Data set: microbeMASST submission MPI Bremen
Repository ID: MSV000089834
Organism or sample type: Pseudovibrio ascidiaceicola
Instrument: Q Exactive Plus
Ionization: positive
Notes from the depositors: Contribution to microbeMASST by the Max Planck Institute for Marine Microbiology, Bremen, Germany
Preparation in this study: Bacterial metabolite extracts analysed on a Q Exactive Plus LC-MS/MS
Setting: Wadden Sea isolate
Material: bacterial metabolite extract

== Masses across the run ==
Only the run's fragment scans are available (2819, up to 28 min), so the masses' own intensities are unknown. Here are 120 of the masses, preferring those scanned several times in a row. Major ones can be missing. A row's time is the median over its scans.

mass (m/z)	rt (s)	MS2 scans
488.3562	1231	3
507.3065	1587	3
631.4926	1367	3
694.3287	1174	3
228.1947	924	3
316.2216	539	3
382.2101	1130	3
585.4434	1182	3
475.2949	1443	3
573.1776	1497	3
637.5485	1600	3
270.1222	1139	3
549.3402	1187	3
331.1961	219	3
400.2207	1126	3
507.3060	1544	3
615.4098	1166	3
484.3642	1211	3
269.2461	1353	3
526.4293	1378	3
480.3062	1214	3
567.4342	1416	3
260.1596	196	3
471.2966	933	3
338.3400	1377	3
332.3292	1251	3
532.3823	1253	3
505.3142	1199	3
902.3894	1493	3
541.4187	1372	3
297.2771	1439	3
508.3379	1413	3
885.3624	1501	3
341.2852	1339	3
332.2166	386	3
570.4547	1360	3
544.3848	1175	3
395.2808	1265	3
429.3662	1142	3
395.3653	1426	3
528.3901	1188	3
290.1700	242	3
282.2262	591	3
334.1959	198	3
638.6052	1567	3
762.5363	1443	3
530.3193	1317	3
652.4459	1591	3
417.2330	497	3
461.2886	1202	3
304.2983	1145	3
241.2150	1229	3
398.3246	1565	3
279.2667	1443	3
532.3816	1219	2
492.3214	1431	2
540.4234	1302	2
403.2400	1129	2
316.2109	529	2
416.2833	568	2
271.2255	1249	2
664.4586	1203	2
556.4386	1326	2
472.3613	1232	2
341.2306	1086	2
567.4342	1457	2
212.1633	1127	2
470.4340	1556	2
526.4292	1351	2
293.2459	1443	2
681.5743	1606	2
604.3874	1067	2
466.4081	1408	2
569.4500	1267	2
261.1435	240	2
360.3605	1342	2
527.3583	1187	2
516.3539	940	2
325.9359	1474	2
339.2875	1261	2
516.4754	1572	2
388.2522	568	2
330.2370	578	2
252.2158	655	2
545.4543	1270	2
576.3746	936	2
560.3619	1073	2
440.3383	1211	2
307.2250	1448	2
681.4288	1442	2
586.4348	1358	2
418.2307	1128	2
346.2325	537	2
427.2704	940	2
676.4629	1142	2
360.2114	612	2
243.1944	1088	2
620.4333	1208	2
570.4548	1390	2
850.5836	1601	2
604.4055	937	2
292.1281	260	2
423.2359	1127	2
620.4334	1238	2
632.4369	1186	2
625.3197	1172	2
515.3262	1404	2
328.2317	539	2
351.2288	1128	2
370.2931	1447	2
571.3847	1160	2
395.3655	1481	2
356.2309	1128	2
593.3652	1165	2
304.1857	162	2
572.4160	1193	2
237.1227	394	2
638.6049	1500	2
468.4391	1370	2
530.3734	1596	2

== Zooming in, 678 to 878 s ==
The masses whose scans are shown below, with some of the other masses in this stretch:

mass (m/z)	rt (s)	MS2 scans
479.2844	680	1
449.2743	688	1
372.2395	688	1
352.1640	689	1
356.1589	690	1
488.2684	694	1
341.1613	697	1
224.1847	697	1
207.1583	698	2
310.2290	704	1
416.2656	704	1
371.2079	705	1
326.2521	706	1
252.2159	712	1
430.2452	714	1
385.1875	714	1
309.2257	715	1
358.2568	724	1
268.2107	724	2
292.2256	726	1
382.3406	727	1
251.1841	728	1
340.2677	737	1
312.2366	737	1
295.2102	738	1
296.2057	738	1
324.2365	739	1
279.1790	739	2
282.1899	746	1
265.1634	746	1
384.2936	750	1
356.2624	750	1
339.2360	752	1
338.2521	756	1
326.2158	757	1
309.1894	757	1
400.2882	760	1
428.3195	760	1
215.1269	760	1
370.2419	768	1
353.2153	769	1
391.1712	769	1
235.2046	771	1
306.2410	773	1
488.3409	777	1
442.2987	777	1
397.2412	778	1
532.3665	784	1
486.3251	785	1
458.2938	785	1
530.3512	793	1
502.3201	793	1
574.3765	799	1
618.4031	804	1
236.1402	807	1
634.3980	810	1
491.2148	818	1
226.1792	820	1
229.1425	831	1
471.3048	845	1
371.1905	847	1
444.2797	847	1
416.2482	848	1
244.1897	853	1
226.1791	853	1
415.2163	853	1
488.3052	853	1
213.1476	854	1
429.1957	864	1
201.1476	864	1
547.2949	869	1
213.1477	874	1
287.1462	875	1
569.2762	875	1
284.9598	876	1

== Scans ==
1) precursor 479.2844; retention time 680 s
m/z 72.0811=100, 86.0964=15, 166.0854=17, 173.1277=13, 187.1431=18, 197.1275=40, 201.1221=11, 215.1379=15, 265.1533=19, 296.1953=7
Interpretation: Likely formula C24H38N4O6 ([M+H]+, ion C24H39N4O6+). (p = 0.96).
Assigned peaks: m/z 296.1953 C15H26N3O3+ | m/z 265.1533 C14H21N2O3+ | m/z 215.1379 C10H19N2O3+ | m/z 201.1221 C9H17N2O3+ | m/z 197.1275 C10H17N2O2+ | m/z 187.1431 C9H19N2O2+ | m/z 173.1277 C8H17N2O2+ | m/z 166.0854 C9H12NO2+ | m/z 86.0964 C5H12N+ | m/z 72.0811 C4H10N+

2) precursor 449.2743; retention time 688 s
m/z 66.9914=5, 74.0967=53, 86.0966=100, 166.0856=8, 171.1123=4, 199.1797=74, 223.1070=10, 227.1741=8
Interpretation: Tentatively CCC(C)C(N)C(=O)NC(C(=O)NCC(=O)NC(Cc1ccccc1)C(=O)O)C(C)CC or a related isomer (C23H36N4O5, [M+H]+). (p = 0.50).
Assigned peaks: m/z 227.1741 C12H23N2O2+ | m/z 223.1070 C11H15N2O3+ | m/z 199.1797 C11H23N2O+ | m/z 171.1123 C8H15N2O2+ | m/z 166.0856 C9H12NO2+ | m/z 86.0966 C5H12N+ | m/z 74.0967 C4H12N+
Possible structures for C23H36N4O5 [M+H]+ (probability): CCC(C)C(N)C(=O)NC(C(=O)NCC(=O)NC(Cc1ccccc1)C(=O)O)C(C)CC 0.34 | CC(C)CC(N)C(=O)NC(CC(C)C)C(=O)NCC(=O)NC(Cc1ccccc1)C(=O)O 0.04 | CCC(C)C(NC(=O)C(N)CC(C)C)C(=O)NCC(=O)NC(Cc1ccccc1)C(=O)O (in silico) 0.04 | none of these 0.58

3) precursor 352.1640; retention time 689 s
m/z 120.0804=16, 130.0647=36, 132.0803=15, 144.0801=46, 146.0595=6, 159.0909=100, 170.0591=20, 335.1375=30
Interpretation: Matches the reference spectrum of Trp-Phe. Formula C20H21N3O3, ion [M+H]+, structure NC(Cc1c[nH]c2ccccc12)C(=O)NC(Cc1ccccc1)C(=O)O.
Assigned peaks: m/z 335.1375 C20H19N2O3+ | m/z 170.0591 C11H8NO+ | m/z 159.0909 C10H11N2+ tryptophan immonium | m/z 146.0595 C9H8NO+ | m/z 144.0801 C10H10N+ | m/z 132.0803 C9H10N+ (*Cc1c[nH]c2ccccc12) | m/z 130.0647 C9H8N+ indolylmethyl (quinolinium) | m/z 120.0804 C8H10N+ phenylalanine immonium

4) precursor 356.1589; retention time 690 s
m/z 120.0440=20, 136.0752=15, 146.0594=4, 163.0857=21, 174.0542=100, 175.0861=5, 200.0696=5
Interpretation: Likely formula C19H21N3O4 ([M+H]+, ion C19H22N3O4+). (p = 0.70).
Assigned peaks: m/z 200.0696 C12H10NO2+ | m/z 175.0861 C10H11N2O+ | m/z 174.0542 C10H8NO2+ | m/z 163.0857 C9H11N2O+ | m/z 146.0594 C9H8NO+ | m/z 136.0752 C8H10NO+ | m/z 120.0440 C7H6NO+

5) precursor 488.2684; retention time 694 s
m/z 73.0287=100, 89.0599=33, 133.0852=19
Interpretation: Tentative composition C20H42NO12+. (p = 0.59).
Assigned peaks: m/z 133.0852 C6H13O3+ | m/z 89.0599 C4H9O2+ | m/z 73.0287 C3H5O2+
Possible structures for C20H38O12 [M+NH4]+ (probability): O=COCCOCCOCCOCCOCCOCCOCCOCCOCCOC=O (in silico) 0.12 | O=C(O)CCOCCOCCOCCOCCOCCOCCOCCOCCC(=O)O 0.07 | none of these 0.81

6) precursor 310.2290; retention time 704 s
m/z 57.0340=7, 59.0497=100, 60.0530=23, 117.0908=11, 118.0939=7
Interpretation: By mass alone: 59.0497 C3H7O+, 57.0340 C3H5O+. Formula: undetermined. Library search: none.

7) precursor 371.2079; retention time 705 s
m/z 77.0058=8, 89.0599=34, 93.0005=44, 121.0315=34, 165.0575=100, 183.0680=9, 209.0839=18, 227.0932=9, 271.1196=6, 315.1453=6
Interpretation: Likely formula C16H34O7S ([M+H]+, ion C16H35O7S+). (p = 0.90). Class: Organic sulfonic acids and derivatives.
Assigned peaks: m/z 315.1453 C12H27O7S+ | m/z 271.1196 C10H23O6S+ | m/z 209.0839 C8H17O4S+ | m/z 183.0680 C6H15O4S+ | m/z 165.0575 C6H13O3S+ | m/z 121.0315 C4H9O2S+ | m/z 93.0005 C2H5O2S+ | m/z 89.0599 C4H9O2+ | m/z 77.0058 C2H5OS+
Possible structures for C16H34O7S [M+H]+ (probability): CCCCOCCOCCOCCOCCOCCS(=O)(=O)CC (in silico) 0.19 | none of these 0.81

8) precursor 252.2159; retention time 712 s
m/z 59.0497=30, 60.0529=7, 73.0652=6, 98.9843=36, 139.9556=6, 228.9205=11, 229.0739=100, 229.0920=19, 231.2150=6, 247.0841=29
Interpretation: Tentative composition C12H30NO4+. This spectrum alone may not be enough to confirm it. Much of the strong signal is not assigned to this ion.

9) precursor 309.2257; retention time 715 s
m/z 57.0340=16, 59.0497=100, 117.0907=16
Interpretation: Likely formula C15H32O6 ([M+H]+, ion C15H33O6+). (p = 1.00).
Assigned peaks: m/z 117.0907 C6H13O2+ | m/z 59.0497 C3H7O+ | m/z 57.0340 C3H5O+
Possible structures for C15H32O6 [M+H]+ (probability): PPG (5), CC(O)COC(C)COC(C)COC(C)COC(C)CO 0.28 | CC(O)COCC(C)OC(C)COCC(C)OC(C)CO 0.08 | CC(O)COC(C)COCC(C)OCC(C)OCC(C)O 0.04 | OCCCOCCCOCCCOCCCOCCCO 0.03 | none of these 0.57

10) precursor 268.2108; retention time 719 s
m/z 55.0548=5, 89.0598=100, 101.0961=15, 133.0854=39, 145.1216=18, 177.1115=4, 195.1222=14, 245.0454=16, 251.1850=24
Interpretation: [M+NH4]+ of C12H26O5: Tetraethyleneglycol monobutyl ether, CCCCOCCOCCOCCOCCO. (p = 0.90).
Assigned peaks: m/z 251.1850 C12H27O5+ | m/z 195.1222 C8H19O5+ (*OCCOCCOCCOCCO) | m/z 145.1216 C8H17O2+ (*CCOCCOCCCC) | m/z 133.0854 C6H13O3+ (*CCOCCOCCO) | m/z 101.0961 C6H13O+ (*CCOCCCC) | m/z 89.0598 C4H9O2+ (*CCOCCO) | m/z 55.0548 C4H7+
Possible structures for C12H26O5 [M+NH4]+ (probability): Tetraethyleneglycol monobutyl ether, CCCCOCCOCCOCCOCCO 0.90 | none of these 0.10

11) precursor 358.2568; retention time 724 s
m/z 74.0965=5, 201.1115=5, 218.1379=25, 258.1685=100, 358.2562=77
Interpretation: Likely formula C19H35NO5 ([M+H]+, ion C19H36NO5+). (p = 0.93).
Assigned peaks: m/z 358.2562 C19H36NO5+ precursor | m/z 258.1685 C13H24NO4+ | m/z 218.1379 C10H20NO4+ | m/z 201.1115 C10H17O4+ | m/z 74.0965 C4H12N+
Possible structures for C19H35NO5 [M+H]+ (probability): CCC(CC)(C(=O)OC)C(=O)OCCN1C(C)(C)CC(O)CC1(C)C 0.16 | CCCCOC(=O)CCC(=O)OCCN1C(C)(C)CC(O)CC1(C)C (in silico) 0.13 | none of these 0.71

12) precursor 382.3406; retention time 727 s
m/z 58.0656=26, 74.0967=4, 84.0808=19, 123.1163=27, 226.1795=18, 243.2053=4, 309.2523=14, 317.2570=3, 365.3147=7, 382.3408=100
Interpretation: Likely formula C22H43N3O2 ([M+H]+, ion C22H44N3O2+). (p = 0.99). Class: Fatty Acyls.
Assigned peaks: m/z 382.3408 C22H44N3O2+ precursor | m/z 365.3147 C22H41N2O2+ | m/z 309.2523 C18H33N2O2+ | m/z 243.2053 C13H27N2O2+ | m/z 226.1795 C13H24NO2+ | m/z 123.1163 C9H15+ | m/z 84.0808 C5H10N+ | m/z 74.0967 C4H12N+ | m/z 58.0656 C3H8N+

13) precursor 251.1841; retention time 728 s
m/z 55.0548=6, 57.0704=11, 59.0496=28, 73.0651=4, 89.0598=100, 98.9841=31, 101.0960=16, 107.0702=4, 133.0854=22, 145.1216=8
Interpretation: Ion formula C12H27O5+; adduct and structure open. May be an in-source fragment. (p = 1.00).
Assigned peaks: m/z 145.1216 C8H17O2+ | m/z 133.0854 C6H13O3+ | m/z 107.0702 C4H11O3+ | m/z 101.0960 C6H13O+ | m/z 89.0598 C4H9O2+ | m/z 73.0651 C4H9O+ | m/z 59.0496 C3H7O+ | m/z 57.0704 C4H9+ | m/z 55.0548 C4H7+

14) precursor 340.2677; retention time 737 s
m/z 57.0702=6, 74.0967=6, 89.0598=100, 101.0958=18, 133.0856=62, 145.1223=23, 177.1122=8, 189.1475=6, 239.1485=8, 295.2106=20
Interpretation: Likely formula C16H34O6 ([M+NH4]+, ion C16H38NO6+). (p = 0.97).
Assigned peaks: m/z 295.2106 C14H31O6+ | m/z 239.1485 C10H23O6+ | m/z 177.1122 C8H17O4+ | m/z 145.1223 C8H17O2+ | m/z 133.0856 C6H13O3+ | m/z 101.0958 C6H13O+ | m/z 89.0598 C4H9O2+ | m/z 57.0702 C4H9+
Possible structures for C16H34O6 [M+NH4]+ (probability): CCCCOCCOCCOCCOCCOCCOCC 0.08 | 2-[2-[2-[2-(2-hexoxyethoxy)ethoxy]ethoxy]ethoxy]ethanol, CCCCCCOCCOCCOCCOCCOCCO 0.08 | none of these 0.84

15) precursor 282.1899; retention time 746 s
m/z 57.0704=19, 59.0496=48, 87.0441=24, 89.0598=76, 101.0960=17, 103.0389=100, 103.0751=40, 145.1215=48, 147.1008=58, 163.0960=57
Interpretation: Likely formula C12H24O6 ([M+NH4]+, ion C12H28NO6+). (p = 0.96).
Assigned peaks: m/z 163.0960 C7H15O4+ | m/z 147.1008 C7H15O3+ | m/z 145.1215 C8H17O2+ | m/z 103.0751 C5H11O2+ | m/z 103.0389 C4H7O3+ | m/z 101.0960 C6H13O+ | m/z 89.0598 C4H9O2+ | m/z 87.0441 C4H7O2+ | m/z 59.0496 C3H7O+ | m/z 57.0704 C4H9+
Possible structures for C12H24O6 [M+NH4]+ (probability): 2-[2-[2-(2-butoxyethoxy)ethoxy]ethoxy]acetic acid, CCCCOCCOCCOCCOCC(=O)O 0.51 | none of these 0.49

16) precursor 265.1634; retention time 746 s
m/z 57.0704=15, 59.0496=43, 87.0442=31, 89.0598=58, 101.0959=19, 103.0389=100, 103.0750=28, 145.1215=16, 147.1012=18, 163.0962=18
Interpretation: Comes out with scan 15, and the two masses fit one molecule, C12H24O6, as [M+NH4]+ there and [M+H]+ here. That would make the ion C12H25O6+.
Assigned peaks: m/z 163.0962 C7H15O4+ | m/z 147.1012 C7H15O3+ | m/z 145.1215 C8H17O2+ | m/z 103.0750 C5H11O2+ | m/z 103.0389 C4H7O3+ | m/z 101.0959 C6H13O+ | m/z 89.0598 C4H9O2+ | m/z 87.0442 C4H7O2+ | m/z 59.0496 C3H7O+ | m/z 57.0704 C4H9+

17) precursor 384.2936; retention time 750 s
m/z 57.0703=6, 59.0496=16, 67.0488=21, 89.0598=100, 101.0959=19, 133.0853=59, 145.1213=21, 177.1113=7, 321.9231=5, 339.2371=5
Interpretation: Likely formula C18H38O7 ([M+NH4]+, ion C18H42NO7+). (p = 0.95).
Assigned peaks: m/z 339.2371 C16H35O7+ | m/z 177.1113 C8H17O4+ | m/z 145.1213 C8H17O2+ | m/z 133.0853 C6H13O3+ | m/z 101.0959 C6H13O+ | m/z 89.0598 C4H9O2+ | m/z 59.0496 C3H7O+ | m/z 57.0703 C4H9+
Possible structures for C18H38O7 [M+NH4]+ (probability): CCCCOCCOCCOCCOCCOCCOCCOCC 0.48 | CCCCCCOCCOCCOCCOCCOCCOCCO 0.07 | none of these 0.45

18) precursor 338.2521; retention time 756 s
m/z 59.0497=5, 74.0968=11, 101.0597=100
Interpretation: Tentative composition C16H36NO6+. (p = 0.83).
Assigned peaks: m/z 101.0597 C5H9O2+ | m/z 74.0968 C4H12N+ | m/z 59.0497 C3H7O+

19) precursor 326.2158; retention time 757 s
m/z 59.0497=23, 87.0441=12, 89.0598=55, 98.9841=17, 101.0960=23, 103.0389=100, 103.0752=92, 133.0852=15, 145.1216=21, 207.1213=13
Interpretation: Likely formula C14H28O7 ([M+NH4]+, ion C14H32NO7+). (p = 0.98).
Assigned peaks: m/z 207.1213 C9H19O5+ | m/z 145.1216 C8H17O2+ | m/z 133.0852 C6H13O3+ | m/z 103.0752 C5H11O2+ | m/z 103.0389 C4H7O3+ | m/z 101.0960 C6H13O+ | m/z 89.0598 C4H9O2+ | m/z 87.0441 C4H7O2+ | m/z 59.0497 C3H7O+
Possible structures for C14H28O7 [M+NH4]+ (probability): 2-[2-[2-[2-(2-butoxyethoxy)ethoxy]ethoxy]ethoxy]acetic acid, CCCCOCCOCCOCCOCCOCC(=O)O 0.46 | none of these 0.54

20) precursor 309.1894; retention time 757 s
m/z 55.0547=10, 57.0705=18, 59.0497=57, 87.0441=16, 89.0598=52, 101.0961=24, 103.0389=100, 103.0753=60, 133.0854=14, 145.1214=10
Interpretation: Elutes with scan 19, and together they fit one molecule, C14H28O7, as [M+NH4]+ there and [M+H]+ here. So this ion is probably C14H29O7+.
Assigned peaks: m/z 145.1214 C8H17O2+ | m/z 133.0854 C6H13O3+ | m/z 103.0753 C5H11O2+ | m/z 103.0389 C4H7O3+ | m/z 101.0961 C6H13O+ | m/z 89.0598 C4H9O2+ | m/z 87.0441 C4H7O2+ | m/z 59.0497 C3H7O+ | m/z 57.0705 C4H9+ | m/z 55.0547 C4H7+
Possible structures for C14H28O7 [M+H]+ (probability): 2-[2-[2-[2-(2-butoxyethoxy)ethoxy]ethoxy]ethoxy]acetic acid, CCCCOCCOCCOCCOCCOCC(=O)O 0.41 | none of these 0.59

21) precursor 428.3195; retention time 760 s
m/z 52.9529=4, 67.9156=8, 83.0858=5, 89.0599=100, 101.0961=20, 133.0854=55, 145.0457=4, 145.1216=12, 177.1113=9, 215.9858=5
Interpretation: Likely formula C20H42O8 ([M+NH4]+, ion C20H46NO8+). (p = 0.97).
Assigned peaks: m/z 177.1113 C8H17O4+ | m/z 145.1216 C8H17O2+ | m/z 133.0854 C6H13O3+ | m/z 101.0961 C6H13O+ | m/z 89.0599 C4H9O2+ | m/z 83.0858 C6H11+
Possible structures for C20H42O8 [M+NH4]+ (probability): CCCCOCCOCCOCCOCCOCCOCCOCCOCC 0.19 | CCCCCCOCCOCCOCCOCCOCCOCCOCCO 0.05 | none of these 0.76

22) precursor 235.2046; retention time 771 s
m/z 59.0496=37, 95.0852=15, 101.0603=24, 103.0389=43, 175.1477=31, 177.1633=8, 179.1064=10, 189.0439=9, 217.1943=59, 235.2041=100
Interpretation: Ion formula C16H27O+; adduct and structure open. (p = 0.91).
Assigned peaks: m/z 235.2041 C16H27O+ precursor | m/z 217.1943 C16H25+ | m/z 177.1633 C13H21+ | m/z 175.1477 C13H19+ | m/z 95.0852 C7H11+ | m/z 59.0496 C3H7O+
Possible structures for C16H26O [M+H]+ (probability): CC(C)C1OC2CCCCC2C2=CCCCC21 0.16 | CCCC1OC2CCCCC2C2=CCCCC21 0.07 | 7-but-3-enyl-2,3,4,5,6,7,10,10a-octahydro-1H-heptalen-5a-ol, C=CCCC1C=CCC2CCCCCC2(O)C1 0.05 | none of these 0.72

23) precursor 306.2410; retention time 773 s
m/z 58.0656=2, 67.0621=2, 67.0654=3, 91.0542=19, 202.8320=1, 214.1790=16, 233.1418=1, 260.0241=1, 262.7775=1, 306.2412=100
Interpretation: Likely formula C19H32NO2 ([M]+, ion C19H32NO2+). (p = 0.95). Class: Benzene and substituted derivatives.
Assigned peaks: m/z 306.2412 C19H32NO2+ precursor | m/z 214.1790 C12H24NO2+ | m/z 91.0542 C7H7+ | m/z 58.0656 C3H8N+
Possible structures for C19H32NO2 [M]+ (probability): C[N+](C)(CCCCCCCCCC(=O)O)Cc1ccccc1 (in silico) 0.21 | none of these 0.79

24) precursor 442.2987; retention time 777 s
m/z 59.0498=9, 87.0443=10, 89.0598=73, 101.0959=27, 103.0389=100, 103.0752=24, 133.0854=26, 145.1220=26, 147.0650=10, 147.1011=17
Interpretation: Likely formula C20H40O9 ([M+NH4]+, ion C20H44NO9+). (p = 0.99).
Assigned peaks: m/z 147.1011 C7H15O3+ | m/z 147.0650 C6H11O4+ | m/z 145.1220 C8H17O2+ | m/z 133.0854 C6H13O3+ | m/z 103.0752 C5H11O2+ | m/z 103.0389 C4H7O3+ | m/z 101.0959 C6H13O+ | m/z 89.0598 C4H9O2+ | m/z 87.0443 C4H7O2+ | m/z 59.0498 C3H7O+

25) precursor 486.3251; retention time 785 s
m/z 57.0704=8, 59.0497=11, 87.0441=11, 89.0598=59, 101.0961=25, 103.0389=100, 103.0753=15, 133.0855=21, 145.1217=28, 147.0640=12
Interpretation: Likely formula C22H44O10 ([M+NH4]+, ion C22H48NO10+). (p = 0.99).
Assigned peaks: m/z 147.0640 C6H11O4+ | m/z 145.1217 C8H17O2+ | m/z 133.0855 C6H13O3+ | m/z 103.0753 C5H11O2+ | m/z 103.0389 C4H7O3+ | m/z 101.0961 C6H13O+ | m/z 89.0598 C4H9O2+ | m/z 87.0441 C4H7O2+ | m/z 59.0497 C3H7O+ | m/z 57.0704 C4H9+

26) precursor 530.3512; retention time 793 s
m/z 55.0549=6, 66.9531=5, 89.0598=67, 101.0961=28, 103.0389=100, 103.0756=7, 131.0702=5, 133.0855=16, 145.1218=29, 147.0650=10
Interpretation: Likely formula C24H48O11 ([M+NH4]+, ion C24H52NO11+). (p = 0.97). Class: Carboxylic acids and derivatives.
Assigned peaks: m/z 147.0650 C6H11O4+ | m/z 145.1218 C8H17O2+ | m/z 133.0855 C6H13O3+ | m/z 131.0702 C6H11O3+ | m/z 103.0756 C5H11O2+ | m/z 103.0389 C4H7O3+ | m/z 101.0961 C6H13O+ | m/z 89.0598 C4H9O2+ | m/z 55.0549 C4H7+
Possible structures for C24H48O11 [M+NH4]+ (probability): CCCCOCCOCCOCCOCCOCCOCCOCCOCCOCC(=O)OCC (in silico) 0.09 | CCOCCOCCOCCOCCOCCOCCOCCOCCOCC(=O)OC(C)(C)C 0.05 | none of these 0.86

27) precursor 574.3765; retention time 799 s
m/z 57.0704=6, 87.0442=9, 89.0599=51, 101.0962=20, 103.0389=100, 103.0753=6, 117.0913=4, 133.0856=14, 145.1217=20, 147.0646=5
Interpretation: Likely formula C26H52O12 ([M+NH4]+, ion C26H56NO12+). (p = 0.99).
Assigned peaks: m/z 147.0646 C6H11O4+ | m/z 145.1217 C8H17O2+ | m/z 133.0856 C6H13O3+ | m/z 117.0913 C6H13O2+ | m/z 103.0753 C5H11O2+ | m/z 103.0389 C4H7O3+ | m/z 101.0962 C6H13O+ | m/z 89.0599 C4H9O2+ | m/z 87.0442 C4H7O2+ | m/z 57.0704 C4H9+
Possible structures for C26H52O12 [M+NH4]+ (probability): CCOCCOCCOCCOCCOCCOCCOCCOCCOCCOCC(=O)OC(C)(C)C 0.10 | CCCCOCCOCCOCCOCCOCCOCCOCCOCCOCCOCC(=O)OCC (in silico) 0.08 | CCCCCCOCCOCCOCCOCCOCCOCCOCCOCCOCCOCC(=O)O 0.05 | none of these 0.77

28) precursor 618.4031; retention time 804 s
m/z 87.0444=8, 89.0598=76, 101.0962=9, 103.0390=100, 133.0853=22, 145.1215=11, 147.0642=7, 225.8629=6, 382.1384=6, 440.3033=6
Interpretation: Likely formula C28H56O13 ([M+NH4]+, ion C28H60NO13+). (p = 0.98).
Assigned peaks: m/z 147.0642 C6H11O4+ | m/z 145.1215 C8H17O2+ | m/z 133.0853 C6H13O3+ | m/z 103.0390 C4H7O3+ | m/z 101.0962 C6H13O+ | m/z 89.0598 C4H9O2+ | m/z 87.0444 C4H7O2+
Possible structures for C28H56O13 [M+NH4]+ (probability): CCOCCOCCOCCOCCOCCOCCOCCOCCOCCOCCOCC(=O)OC(C)(C)C 0.05 | CCCCOCCOCCOCCOCCOCCOCCOCCOCCOCCOCCOCCOC(C)=O 0.04 | CCCCCCOCCOCCOCCOCCOCCOCCOCCOCCOCCOCCOCC(=O)O 0.03 | none of these 0.88

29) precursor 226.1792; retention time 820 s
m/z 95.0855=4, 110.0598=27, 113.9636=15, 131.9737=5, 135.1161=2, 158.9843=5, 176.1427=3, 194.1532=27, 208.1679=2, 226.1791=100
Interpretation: Ion formula C13H24NO2+; adduct and structure open. (p = 0.96).
Assigned peaks: m/z 226.1791 C13H24NO2+ precursor | m/z 194.1532 C12H20NO+ | m/z 176.1427 C12H18N+ | m/z 135.1161 C10H15+ | m/z 110.0598 C6H8NO+ | m/z 95.0855 C7H11+
Possible structures for C13H23NO2 [M+H]+ (probability): 5-(6-methoxy-2,6-dimethylheptyl)-1,2-oxazole, COC(C)(C)CCCC(C)Cc1ccno1 0.10 | none of these 0.90

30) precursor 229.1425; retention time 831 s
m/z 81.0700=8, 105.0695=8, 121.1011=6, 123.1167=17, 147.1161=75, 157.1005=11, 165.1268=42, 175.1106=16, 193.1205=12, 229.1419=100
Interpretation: C12H20O4, [M+H]+: FA 12:2;O2 or an isomer (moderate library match).
Assigned peaks: m/z 229.1419 C12H21O4+ precursor | m/z 175.1106 C12H15O+ | m/z 165.1268 C11H17O+ | m/z 157.1005 C12H13+ | m/z 147.1161 C11H15+ | m/z 123.1167 C9H15+ | m/z 121.1011 C9H13+ | m/z 105.0695 C8H9+ | m/z 81.0700 C6H9+

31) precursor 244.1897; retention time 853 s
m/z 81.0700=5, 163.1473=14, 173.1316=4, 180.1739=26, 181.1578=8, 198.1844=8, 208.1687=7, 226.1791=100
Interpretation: Likely formula C13H25NO3 ([M+H]+, ion C13H26NO3+). (p = 0.98). Class: Fatty Acyls.
Assigned peaks: m/z 226.1791 C13H24NO2+ | m/z 208.1687 C13H22NO+ | m/z 198.1844 C12H24NO+ | m/z 181.1578 C12H21O+ | m/z 180.1739 C12H22N+ | m/z 173.1316 C13H17+ | m/z 163.1473 C12H19+ | m/z 81.0700 C6H9+
Possible structures for C13H25NO3 [M+H]+ (probability): 13-amino-13-oxotridecanoic acid, NC(=O)CCCCCCCCCCCC(=O)O (in silico) 0.21 | none of these 0.79

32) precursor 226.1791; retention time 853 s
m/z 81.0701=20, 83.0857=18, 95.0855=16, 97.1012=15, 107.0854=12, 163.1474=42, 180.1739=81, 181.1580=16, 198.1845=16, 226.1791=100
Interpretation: Comes out with scan 31, and together they fit one molecule, C13H25NO3, as [M+H]+ there and [M+H-H2O]+ here. That would make the ion C13H24NO2+.
Assigned peaks: m/z 226.1791 C13H24NO2+ precursor | m/z 198.1845 C12H24NO+ | m/z 181.1580 C12H21O+ | m/z 180.1739 C12H22N+ | m/z 163.1474 C12H19+ | m/z 107.0854 C8H11+ | m/z 97.1012 C7H13+ | m/z 95.0855 C7H11+ | m/z 83.0857 C6H11+ | m/z 81.0701 C6H9+

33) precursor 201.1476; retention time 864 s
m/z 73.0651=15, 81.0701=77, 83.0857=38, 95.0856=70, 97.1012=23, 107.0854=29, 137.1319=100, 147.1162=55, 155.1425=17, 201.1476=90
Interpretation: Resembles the [M+H-H2O]+ spectrum of Brassylic acid (O=C(O)CCCCCCCCCCCC(=O)O, m/z 227.1642); the precursor differs by -C2H2. That gives C11H21O3+. The formula is firmer than the structure.
Assigned peaks: m/z 201.1476 C11H21O3+ precursor | m/z 155.1425 C10H19O+ | m/z 147.1162 C11H15+ | m/z 137.1319 C10H17+ | m/z 107.0854 C8H11+ | m/z 97.1012 C7H13+ | m/z 95.0856 C7H11+ | m/z 83.0857 C6H11+ | m/z 81.0701 C6H9+ | m/z 73.0651 C4H9O+

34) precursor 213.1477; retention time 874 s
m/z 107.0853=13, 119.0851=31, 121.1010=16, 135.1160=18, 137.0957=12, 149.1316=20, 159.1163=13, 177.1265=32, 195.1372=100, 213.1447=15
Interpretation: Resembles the [M+H]+ spectrum of Loliolide (CC1(C)CC(O)CC2(C)OC(=O)C=C12, m/z 197.1172); the precursor differs by +CH4. Ion C12H21O3+, neutral C12H20O3. The scaffold is a hypothesis.
Assigned peaks: m/z 195.1372 C12H19O2+ | m/z 177.1265 C12H17O+ | m/z 159.1163 C12H15+ | m/z 149.1316 C11H17+ | m/z 137.0957 C9H13O+ | m/z 135.1160 C10H15+ | m/z 121.1010 C9H13+ | m/z 119.0851 C9H11+ | m/z 107.0853 C8H11+

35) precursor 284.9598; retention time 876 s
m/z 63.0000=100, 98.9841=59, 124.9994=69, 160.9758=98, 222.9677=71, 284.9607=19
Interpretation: [M+H]+, C6H12Cl3O4P, O=P(OCCCl)(OCCCl)OCCCl, Tris(2-chloroethyl) phosphate [level 2]

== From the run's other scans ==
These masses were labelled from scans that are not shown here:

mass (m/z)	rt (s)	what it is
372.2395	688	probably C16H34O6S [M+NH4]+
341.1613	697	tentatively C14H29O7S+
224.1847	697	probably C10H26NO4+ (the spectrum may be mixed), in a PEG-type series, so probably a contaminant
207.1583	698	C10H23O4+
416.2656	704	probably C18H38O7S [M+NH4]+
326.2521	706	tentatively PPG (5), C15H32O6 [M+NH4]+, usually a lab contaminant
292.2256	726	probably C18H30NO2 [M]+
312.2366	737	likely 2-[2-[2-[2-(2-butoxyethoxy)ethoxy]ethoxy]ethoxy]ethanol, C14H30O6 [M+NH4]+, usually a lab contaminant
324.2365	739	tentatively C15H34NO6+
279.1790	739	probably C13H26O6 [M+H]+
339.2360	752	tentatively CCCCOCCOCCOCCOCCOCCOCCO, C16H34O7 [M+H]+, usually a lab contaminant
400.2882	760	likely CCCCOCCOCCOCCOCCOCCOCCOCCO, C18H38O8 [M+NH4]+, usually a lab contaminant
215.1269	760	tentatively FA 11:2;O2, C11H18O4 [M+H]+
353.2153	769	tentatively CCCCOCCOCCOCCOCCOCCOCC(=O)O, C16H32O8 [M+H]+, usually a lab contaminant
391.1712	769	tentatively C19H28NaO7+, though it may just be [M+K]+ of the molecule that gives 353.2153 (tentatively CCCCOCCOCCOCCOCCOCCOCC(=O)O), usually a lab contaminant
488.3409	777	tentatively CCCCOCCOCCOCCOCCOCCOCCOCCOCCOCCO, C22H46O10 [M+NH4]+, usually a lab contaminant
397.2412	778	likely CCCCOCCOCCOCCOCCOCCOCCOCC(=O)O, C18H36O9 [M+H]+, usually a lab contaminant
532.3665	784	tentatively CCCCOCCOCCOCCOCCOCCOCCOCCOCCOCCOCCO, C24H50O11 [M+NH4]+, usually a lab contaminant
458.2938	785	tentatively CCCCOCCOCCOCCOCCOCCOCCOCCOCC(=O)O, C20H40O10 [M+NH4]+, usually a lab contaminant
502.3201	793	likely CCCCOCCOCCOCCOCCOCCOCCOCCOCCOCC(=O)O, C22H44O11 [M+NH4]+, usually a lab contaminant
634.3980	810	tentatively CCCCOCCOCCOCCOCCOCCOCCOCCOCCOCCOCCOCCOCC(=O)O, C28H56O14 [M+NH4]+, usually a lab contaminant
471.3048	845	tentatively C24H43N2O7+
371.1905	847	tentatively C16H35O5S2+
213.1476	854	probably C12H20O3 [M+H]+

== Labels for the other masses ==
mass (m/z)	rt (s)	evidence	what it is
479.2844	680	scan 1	probably C24H38N4O6 [M+H]+
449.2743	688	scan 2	tentatively CCC(C)C(N)C(=O)NC(C(=O)NCC(=O)NC(Cc1ccccc1)C(=O)O)C(C)CC or an isomer, C23H36N4O5 [M+H]+
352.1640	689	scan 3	putatively Trp-Phe, C20H21N3O3 [M+H]+
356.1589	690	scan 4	probably C19H21N3O4 [M+H]+
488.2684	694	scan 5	tentatively C20H42NO12+
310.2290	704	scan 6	unknown
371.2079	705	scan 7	probably C16H34O7S [M+H]+
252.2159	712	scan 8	tentatively C12H30NO4+ (the spectrum may be mixed)
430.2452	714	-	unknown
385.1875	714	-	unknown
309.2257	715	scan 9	probably C15H32O6 [M+H]+
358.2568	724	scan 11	probably C19H35NO5 [M+H]+
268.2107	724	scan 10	Tetraethyleneglycol monobutyl ether, C12H26O5 [M+NH4]+, usually a lab contaminant
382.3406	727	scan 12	probably C22H43N3O2 [M+H]+
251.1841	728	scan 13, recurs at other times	C12H27O5+ (perhaps background, or a peak's tail)
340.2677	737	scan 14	probably C16H34O6 [M+NH4]+
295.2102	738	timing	probably [M+H]+ of the molecule that gives 312.2366 (C14H30O6), usually a lab contaminant
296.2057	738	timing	probably [M+NH4]+ of the molecule that gives 279.1790 (C13H26O6)
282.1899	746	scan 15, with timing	probably [M+NH4]+ of the molecule that gives 265.1634 (C12H24O6), in a PEG-type series, so probably a contaminant
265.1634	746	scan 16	probably C12H24O6 [M+H]+, in a PEG-type series, so probably a contaminant
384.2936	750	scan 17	probably C18H38O7 [M+NH4]+
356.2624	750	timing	probably [M+NH4]+ of the molecule that gives 339.2360 (tentatively CCCCOCCOCCOCCOCCOCCOCCO), usually a lab contaminant
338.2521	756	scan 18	tentatively C16H36NO6+
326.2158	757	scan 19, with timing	probably [M+NH4]+ of the molecule that gives 309.1894 (C14H28O7), in a PEG-type series, so probably a contaminant
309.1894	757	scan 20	probably C14H28O7 [M+H]+, in a PEG-type series, so probably a contaminant
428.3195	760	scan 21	probably C20H42O8 [M+NH4]+
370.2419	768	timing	probably [M+NH4]+ of the molecule that gives 353.2153 (tentatively CCCCOCCOCCOCCOCCOCCOCC(=O)O), usually a lab contaminant
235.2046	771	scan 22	C16H27O+
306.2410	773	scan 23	probably C19H32NO2 [M]+
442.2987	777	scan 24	probably C20H40O9 [M+NH4]+, in a PEG-type series, so probably a contaminant
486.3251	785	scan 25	probably C22H44O10 [M+NH4]+, in a PEG-type series, so probably a contaminant
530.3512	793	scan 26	probably C24H48O11 [M+NH4]+, in a PEG-type series, so probably a contaminant
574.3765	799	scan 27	probably C26H52O12 [M+NH4]+, in a PEG-type series, so probably a contaminant
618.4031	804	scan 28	probably C28H56O13 [M+NH4]+, in a PEG-type series, so probably a contaminant
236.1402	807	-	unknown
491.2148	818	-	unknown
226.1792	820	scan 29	C13H24NO2+
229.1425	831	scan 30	tentatively FA 12:2;O2 or an isomer, C12H20O4 [M+H]+
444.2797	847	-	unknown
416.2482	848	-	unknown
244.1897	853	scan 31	probably C13H25NO3 [M+H]+
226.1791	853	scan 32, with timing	probably [M+H-H2O]+ of the molecule that gives 244.1897 (C13H25NO3)
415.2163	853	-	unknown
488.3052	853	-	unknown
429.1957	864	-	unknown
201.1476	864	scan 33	C11H21O3+
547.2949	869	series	probably an ethoxylated polymer, in a series with steps of C2H4O
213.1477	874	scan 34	probably C12H20O3 [M+H]+
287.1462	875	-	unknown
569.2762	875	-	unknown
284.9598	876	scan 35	putatively Tris(2-chloroethyl) phosphate, C6H12Cl3O4P [M+H]+, usually a lab contaminant

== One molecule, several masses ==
- At 737 s, 2 masses probably come from one molecule, likely 2-[2-[2-[2-(2-butoxyethoxy)ethoxy]ethoxy]ethoxy]ethanol (C14H30O6), usually a lab contaminant: 312.2366 [M+NH4]+ and 295.2102 [M+H]+.
- At 739 s, 2 masses probably come from one molecule, C13H26O6: 279.1790 [M+H]+ and 296.2057 [M+NH4]+.
- At 746 s, 2 masses probably come from one molecule, C12H24O6, in a PEG-type series, so probably a contaminant: 265.1634 [M+H]+ and 282.1899 [M+NH4]+.
- At 752 s, 2 masses probably come from one molecule, tentatively CCCCOCCOCCOCCOCCOCCOCCO (C16H34O7), usually a lab contaminant: 339.2360 [M+H]+ and 356.2624 [M+NH4]+.
- At 757 s, 2 masses probably come from one molecule, C14H28O7, in a PEG-type series, so probably a contaminant: 309.1894 [M+H]+ and 326.2158 [M+NH4]+.
- At 769 s, 2 masses probably come from one molecule, tentatively CCCCOCCOCCOCCOCCOCCOCC(=O)O (C16H32O8), usually a lab contaminant: 353.2153 [M+H]+ and 370.2419 [M+NH4]+.
- At 853 s, 2 masses probably come from one molecule, C13H25NO3: 244.1897 [M+H]+ and 226.1791 [M+H-H2O]+.